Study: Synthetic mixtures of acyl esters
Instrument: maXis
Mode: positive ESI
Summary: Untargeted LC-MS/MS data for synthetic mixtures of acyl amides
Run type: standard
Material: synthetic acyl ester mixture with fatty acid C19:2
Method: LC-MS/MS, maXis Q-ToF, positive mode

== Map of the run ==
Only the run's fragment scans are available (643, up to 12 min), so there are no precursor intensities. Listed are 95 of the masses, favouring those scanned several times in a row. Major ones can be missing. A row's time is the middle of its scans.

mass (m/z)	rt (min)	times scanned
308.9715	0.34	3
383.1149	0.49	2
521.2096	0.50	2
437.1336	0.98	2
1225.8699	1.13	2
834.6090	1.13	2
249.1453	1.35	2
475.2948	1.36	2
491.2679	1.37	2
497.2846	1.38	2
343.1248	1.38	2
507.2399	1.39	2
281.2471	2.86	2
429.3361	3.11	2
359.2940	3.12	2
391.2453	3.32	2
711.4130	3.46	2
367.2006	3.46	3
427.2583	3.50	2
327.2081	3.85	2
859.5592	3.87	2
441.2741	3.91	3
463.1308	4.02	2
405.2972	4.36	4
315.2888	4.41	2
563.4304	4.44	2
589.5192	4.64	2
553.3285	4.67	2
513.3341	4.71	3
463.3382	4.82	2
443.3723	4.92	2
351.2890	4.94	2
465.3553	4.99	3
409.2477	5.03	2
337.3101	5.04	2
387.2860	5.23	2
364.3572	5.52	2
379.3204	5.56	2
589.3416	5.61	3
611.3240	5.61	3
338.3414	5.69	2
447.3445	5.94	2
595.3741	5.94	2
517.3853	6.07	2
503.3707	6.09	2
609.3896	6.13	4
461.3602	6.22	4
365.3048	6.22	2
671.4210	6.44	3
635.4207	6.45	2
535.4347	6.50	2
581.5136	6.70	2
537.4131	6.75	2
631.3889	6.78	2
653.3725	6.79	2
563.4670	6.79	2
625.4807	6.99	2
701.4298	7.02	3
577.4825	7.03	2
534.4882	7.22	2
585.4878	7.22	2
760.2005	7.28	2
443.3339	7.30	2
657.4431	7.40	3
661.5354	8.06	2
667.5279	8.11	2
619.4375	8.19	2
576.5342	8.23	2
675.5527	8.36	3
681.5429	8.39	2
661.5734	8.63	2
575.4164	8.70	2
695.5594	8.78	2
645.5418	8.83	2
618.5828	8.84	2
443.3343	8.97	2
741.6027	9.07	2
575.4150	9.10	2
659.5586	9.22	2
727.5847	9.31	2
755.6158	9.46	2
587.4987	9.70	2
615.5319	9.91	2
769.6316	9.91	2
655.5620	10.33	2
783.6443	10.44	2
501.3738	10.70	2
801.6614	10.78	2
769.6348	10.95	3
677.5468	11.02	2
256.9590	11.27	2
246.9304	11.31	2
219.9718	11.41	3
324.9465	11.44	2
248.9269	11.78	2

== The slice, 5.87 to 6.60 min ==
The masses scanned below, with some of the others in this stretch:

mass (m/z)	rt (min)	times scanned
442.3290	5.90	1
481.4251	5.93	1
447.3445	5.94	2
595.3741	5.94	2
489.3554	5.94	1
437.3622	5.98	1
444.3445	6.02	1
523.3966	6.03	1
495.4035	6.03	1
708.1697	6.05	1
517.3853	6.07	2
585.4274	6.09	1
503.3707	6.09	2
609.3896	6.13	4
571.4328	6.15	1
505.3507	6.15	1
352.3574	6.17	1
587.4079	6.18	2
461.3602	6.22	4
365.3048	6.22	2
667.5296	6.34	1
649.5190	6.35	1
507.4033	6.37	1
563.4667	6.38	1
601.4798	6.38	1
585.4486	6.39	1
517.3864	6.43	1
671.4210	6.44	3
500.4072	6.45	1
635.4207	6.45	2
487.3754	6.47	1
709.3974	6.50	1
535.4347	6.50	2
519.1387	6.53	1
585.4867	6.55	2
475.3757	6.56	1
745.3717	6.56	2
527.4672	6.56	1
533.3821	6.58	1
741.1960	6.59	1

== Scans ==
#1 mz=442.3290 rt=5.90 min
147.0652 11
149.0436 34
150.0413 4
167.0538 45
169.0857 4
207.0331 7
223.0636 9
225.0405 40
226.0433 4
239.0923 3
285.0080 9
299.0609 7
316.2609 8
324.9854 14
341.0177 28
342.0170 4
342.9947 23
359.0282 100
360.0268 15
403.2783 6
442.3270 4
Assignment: Fragments with one fitting formula: 149.0436 C5H9O5+, 147.0652 C7H7N4+.

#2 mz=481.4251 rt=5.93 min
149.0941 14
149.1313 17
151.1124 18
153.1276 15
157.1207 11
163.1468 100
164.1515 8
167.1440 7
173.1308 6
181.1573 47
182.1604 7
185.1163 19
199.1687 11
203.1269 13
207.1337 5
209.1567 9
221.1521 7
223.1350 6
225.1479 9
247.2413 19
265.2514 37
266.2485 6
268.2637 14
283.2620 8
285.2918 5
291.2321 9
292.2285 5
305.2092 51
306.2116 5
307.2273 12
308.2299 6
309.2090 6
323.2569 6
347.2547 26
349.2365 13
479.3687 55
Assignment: 3-[(Z)-octadec-9-enoyl]oxydodecanoic acid, CCCCCCCCC=CCCCCCCCC(=O)OC(CCCCCCCCC)CC(=O)O or a close isomer (C30H56O4, [M+H]+). Confidence 0.91. Likely class: Fatty Acyls.
Fragment ions:
  323.2569: C20H35O3+
  283.2620: C18H35O2+
  265.2514: C18H33O+
  247.2413: C18H31+
  225.1479: C13H21O3+
  221.1521: C14H21O2+
  203.1269: C10H19O4+
  199.1687: C12H23O2+
  185.1163: C10H17O3+
  181.1573: C12H21O+
  173.1308: C13H17+
  157.1207: C9H17O2+

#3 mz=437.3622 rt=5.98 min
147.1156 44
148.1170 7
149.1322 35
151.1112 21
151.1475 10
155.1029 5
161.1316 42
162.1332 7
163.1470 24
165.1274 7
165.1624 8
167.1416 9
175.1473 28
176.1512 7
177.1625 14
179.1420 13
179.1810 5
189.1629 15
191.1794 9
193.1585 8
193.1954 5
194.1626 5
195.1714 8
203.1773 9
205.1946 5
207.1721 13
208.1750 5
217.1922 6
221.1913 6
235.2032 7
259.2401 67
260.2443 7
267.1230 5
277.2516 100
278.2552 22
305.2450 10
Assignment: C27H48O4, seen as [M+H]+: *OC(CCCCC)CC(=O)O with * = one 19:2 acyl chain.
Fragment ions:
  305.2450: C20H33O2+
  277.2516: C19H33O+
  259.2401: C19H31+
  235.2032: C16H27O+
  207.1721: C14H23O+
  205.1946: C15H25+
  203.1773: C15H23+
  193.1585: C13H21O+
  189.1629: C14H21+
  179.1420: C12H19O+
  177.1625: C13H21+
  175.1473: C13H19+
  167.1416: C11H19O+
  165.1624: C12H21+
  161.1316: C12H17+
  151.1475: C11H19+
  151.1112: C10H15O+
  147.1156: C11H15+

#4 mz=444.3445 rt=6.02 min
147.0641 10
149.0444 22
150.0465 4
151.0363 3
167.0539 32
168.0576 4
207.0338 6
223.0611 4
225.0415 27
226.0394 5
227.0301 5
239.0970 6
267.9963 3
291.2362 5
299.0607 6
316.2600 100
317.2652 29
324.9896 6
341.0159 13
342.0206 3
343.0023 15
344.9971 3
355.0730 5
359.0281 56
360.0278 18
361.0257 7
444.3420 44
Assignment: Likely siloxane background ion. Confidence 0.95.

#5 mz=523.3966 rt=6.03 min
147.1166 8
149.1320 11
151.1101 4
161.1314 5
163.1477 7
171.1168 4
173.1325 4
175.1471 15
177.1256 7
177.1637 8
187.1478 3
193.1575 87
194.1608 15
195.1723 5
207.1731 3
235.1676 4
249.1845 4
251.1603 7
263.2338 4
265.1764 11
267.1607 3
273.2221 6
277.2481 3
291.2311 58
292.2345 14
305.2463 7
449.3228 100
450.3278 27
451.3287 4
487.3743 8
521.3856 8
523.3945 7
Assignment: Fragments with one fitting formula: 161.1314 C12H17+.

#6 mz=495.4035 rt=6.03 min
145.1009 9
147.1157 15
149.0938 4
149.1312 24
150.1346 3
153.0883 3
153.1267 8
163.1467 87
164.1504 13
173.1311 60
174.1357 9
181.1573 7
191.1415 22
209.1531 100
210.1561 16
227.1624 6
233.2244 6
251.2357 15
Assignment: The ion is C30H55O5+. Confidence 0.96.
Fragment ions:
  251.2357: C17H31O+
  233.2244: C17H29+
  227.1624: C13H23O3+
  209.1531: C13H21O2+
  191.1415: C13H19O+
  181.1573: C12H21O+
  173.1311: C13H17+
  153.1267: C10H17O+
  147.1157: C11H15+
  145.1009: C11H13+

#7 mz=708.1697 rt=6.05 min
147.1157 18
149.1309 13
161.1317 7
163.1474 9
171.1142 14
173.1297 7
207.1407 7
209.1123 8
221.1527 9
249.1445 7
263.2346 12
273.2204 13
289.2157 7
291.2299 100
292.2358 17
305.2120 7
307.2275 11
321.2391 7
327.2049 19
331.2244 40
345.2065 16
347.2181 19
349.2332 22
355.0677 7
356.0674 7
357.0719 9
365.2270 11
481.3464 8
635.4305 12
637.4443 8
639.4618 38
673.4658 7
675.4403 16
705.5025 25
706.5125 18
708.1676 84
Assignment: Fragments with one fitting formula: 161.1317 C12H17+, 147.1157 C11H15+.

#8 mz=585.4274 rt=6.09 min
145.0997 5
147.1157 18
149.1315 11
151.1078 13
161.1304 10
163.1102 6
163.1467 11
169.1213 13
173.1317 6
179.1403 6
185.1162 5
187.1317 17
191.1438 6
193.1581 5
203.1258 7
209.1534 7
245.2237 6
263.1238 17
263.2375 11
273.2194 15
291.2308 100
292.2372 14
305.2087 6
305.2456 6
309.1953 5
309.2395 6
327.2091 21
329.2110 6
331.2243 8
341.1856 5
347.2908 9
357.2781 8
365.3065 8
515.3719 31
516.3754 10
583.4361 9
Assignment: Fragments with one fitting formula: 173.1317 C13H17+, 169.1213 C10H17O2+, 147.1157 C11H15+.

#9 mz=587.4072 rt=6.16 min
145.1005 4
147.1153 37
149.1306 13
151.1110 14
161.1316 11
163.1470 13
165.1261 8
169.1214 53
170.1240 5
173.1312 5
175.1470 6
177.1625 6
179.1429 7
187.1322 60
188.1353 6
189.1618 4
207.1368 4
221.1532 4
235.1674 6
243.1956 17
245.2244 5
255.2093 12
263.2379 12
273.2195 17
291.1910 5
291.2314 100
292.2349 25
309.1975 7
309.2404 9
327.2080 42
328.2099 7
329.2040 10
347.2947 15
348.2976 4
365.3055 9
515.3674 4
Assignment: Likely formula C34H60O5 ([M+K]+, ion C34H60KO5+). Another ion of the same compound would help confirm this. Confidence 0.80.
Fragment ions:
  309.2404: C19H33O3+
  273.2195: C19H29O+
  255.2093: C19H27+
  245.2244: C18H29+
  235.1674: C15H23O2+
  221.1532: C14H21O2+
  189.1618: C14H21+
  187.1322: C10H19O3+
  179.1429: C12H19O+
  177.1625: C13H21+
  175.1470: C13H19+
  173.1312: C13H17+
  169.1214: C10H17O2+
  165.1261: C11H17O+
  161.1316: C12H17+
  151.1110: C10H15O+
  147.1153: C11H15+

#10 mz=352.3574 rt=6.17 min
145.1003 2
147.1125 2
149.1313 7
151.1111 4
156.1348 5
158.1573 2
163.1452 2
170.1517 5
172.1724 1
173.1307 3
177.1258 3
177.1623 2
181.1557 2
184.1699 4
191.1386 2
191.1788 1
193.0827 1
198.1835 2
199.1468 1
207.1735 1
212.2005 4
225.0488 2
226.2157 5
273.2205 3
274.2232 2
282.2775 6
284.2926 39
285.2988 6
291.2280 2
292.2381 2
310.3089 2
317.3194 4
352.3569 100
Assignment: The ion is C23H46NO+. Confidence 0.94.
Fragment ions:
  352.3569: C23H46NO+ precursor
  317.3194: C23H41+ (H2O + NH3 lost)
  310.3089: C20H40NO+ (C3H6 lost)
  284.2926: C18H38NO+ (C5H8 lost)
  282.2775: C18H36NO+ (C5H10 lost)
  226.2157: C14H28NO+
  212.2005: C13H26NO+
  198.1835: C12H24NO+
  177.1623: C13H21+
  151.1111: C10H15O+
Chance of each structure for C23H45NO [M+H]+:
  N-cyclopentyloctadecanamide, CCCCCCCCCCCCCCCCCC(=O)NC1CCCC1 0.23
  not listed 0.77

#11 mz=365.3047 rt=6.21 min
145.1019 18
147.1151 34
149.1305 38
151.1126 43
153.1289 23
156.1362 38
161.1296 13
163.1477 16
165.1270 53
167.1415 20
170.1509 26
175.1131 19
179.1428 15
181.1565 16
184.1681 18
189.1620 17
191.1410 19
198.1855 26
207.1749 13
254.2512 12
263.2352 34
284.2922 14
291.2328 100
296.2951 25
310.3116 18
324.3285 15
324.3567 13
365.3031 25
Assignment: Likely formula C23H40O3 ([M+H]+, ion C23H41O3+).

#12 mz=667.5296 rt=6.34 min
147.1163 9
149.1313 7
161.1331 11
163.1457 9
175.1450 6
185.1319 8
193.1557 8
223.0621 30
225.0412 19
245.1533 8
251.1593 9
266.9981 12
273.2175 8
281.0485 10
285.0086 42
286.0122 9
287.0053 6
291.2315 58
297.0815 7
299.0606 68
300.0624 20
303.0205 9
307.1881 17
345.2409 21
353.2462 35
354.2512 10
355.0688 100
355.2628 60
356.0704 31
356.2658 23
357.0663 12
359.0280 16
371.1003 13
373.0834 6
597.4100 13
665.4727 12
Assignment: Tentative composition C43H71O5+. This scan alone may not settle the call. Some main peaks are unassigned, so the spectrum may be mixed.

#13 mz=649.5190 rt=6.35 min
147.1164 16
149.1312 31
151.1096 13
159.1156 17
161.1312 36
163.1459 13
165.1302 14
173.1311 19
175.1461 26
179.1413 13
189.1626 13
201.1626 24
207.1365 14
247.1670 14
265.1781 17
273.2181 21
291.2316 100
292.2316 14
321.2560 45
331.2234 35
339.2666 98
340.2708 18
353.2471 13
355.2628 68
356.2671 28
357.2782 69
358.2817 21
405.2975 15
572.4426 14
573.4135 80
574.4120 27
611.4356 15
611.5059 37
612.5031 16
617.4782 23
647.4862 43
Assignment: Tentative composition C43H69O4+.

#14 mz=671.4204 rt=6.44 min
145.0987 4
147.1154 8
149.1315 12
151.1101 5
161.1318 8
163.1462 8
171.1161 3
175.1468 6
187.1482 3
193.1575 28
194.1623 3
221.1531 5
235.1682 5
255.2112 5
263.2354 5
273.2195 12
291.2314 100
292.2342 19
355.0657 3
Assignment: Fragments with one fitting formula: 161.1318 C12H17+, 147.1154 C11H15+.

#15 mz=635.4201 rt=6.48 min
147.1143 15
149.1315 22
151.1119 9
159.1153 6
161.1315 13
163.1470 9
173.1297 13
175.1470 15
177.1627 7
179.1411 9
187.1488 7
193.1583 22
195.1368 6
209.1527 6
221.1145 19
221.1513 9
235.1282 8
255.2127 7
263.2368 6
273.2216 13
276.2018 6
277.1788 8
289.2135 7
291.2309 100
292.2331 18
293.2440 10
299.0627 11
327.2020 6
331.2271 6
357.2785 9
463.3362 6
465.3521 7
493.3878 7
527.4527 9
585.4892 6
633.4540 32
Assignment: Fragments with one fitting formula: 161.1315 C12H17+.

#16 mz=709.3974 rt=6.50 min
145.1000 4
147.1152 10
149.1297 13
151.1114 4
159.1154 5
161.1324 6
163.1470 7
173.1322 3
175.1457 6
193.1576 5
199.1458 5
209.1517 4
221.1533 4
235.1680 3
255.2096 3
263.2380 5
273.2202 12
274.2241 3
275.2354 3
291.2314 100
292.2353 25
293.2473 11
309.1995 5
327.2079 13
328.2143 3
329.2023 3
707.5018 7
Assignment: Fragments with one fitting formula: 159.1154 C12H15+.

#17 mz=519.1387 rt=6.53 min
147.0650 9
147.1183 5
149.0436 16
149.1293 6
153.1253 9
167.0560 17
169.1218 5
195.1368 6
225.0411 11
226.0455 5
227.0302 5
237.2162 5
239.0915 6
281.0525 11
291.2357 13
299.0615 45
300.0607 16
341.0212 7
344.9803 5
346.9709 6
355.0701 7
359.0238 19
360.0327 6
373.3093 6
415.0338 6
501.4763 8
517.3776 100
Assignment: Fragments with one fitting formula: 169.1218 C10H17O2+, 149.0436 C5H9O5+.

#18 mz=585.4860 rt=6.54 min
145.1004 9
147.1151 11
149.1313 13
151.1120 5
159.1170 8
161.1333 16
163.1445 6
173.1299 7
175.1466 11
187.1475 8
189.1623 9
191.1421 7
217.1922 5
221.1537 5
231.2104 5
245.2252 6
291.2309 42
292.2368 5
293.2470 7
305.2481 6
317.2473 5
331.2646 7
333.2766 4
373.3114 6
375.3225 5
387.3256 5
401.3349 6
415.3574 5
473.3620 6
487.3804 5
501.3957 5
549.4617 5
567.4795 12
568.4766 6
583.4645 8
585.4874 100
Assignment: Neutral losses: 2 H2O to 549.4617. Fragments with one fitting formula: 145.1004 C11H13+.

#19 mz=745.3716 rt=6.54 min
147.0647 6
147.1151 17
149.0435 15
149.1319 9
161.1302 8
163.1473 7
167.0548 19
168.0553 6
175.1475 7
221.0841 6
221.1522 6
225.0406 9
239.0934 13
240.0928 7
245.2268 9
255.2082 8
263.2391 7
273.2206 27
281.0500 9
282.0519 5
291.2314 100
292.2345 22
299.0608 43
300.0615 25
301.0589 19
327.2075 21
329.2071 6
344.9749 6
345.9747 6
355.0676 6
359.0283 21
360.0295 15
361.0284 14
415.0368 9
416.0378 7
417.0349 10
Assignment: Fragments with one fitting formula: 149.0435 C5H9O5+, 147.0647 C6H11O4+.

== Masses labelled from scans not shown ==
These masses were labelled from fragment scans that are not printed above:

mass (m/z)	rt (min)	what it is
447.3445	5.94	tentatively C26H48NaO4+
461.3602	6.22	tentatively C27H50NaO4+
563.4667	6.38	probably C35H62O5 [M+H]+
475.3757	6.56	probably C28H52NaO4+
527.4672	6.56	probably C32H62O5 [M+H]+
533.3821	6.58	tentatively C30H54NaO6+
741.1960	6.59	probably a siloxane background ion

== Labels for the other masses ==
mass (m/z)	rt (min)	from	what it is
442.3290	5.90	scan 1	unknown
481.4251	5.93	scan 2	3-[(Z)-octadec-9-enoyl]oxydodecanoic acid or an isomer, C30H56O4 [M+H]+
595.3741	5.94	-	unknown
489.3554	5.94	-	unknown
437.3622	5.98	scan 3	probably C27H48O4 [M+H]+
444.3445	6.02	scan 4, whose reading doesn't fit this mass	unknown
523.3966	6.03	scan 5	unknown
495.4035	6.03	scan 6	C30H55O5+
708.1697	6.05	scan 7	unknown
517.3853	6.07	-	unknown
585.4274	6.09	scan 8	unknown
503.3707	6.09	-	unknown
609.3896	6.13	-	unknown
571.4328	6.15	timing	probably [M+Na]+ of the molecule that gives 587.4079 (C34H60O5)
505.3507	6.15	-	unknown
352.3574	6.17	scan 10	C23H46NO+
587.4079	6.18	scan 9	probably C34H60O5 [M+K]+
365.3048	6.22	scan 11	probably C23H40O3 [M+H]+
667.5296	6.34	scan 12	tentatively C43H71O5+ (the spectrum may be mixed)
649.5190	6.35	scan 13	tentatively C43H69O4+
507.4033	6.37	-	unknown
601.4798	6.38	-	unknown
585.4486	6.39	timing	probably [M+Na]+ of the molecule that gives 563.4667 (C35H62O5)
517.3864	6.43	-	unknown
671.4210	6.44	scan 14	unknown
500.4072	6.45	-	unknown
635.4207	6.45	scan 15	unknown
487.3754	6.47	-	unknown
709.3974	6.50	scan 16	unknown
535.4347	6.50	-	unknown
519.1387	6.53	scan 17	unknown
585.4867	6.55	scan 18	unknown
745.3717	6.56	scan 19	unknown

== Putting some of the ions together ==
- At 6.18 min, 2 masses probably come from one molecule, C34H60O5: 587.4079 [M+K]+ and 571.4328 [M+Na]+.
- At 6.38 min, 2 masses probably come from one molecule, C35H62O5: 563.4667 [M+H]+ and 585.4486 [M+Na]+.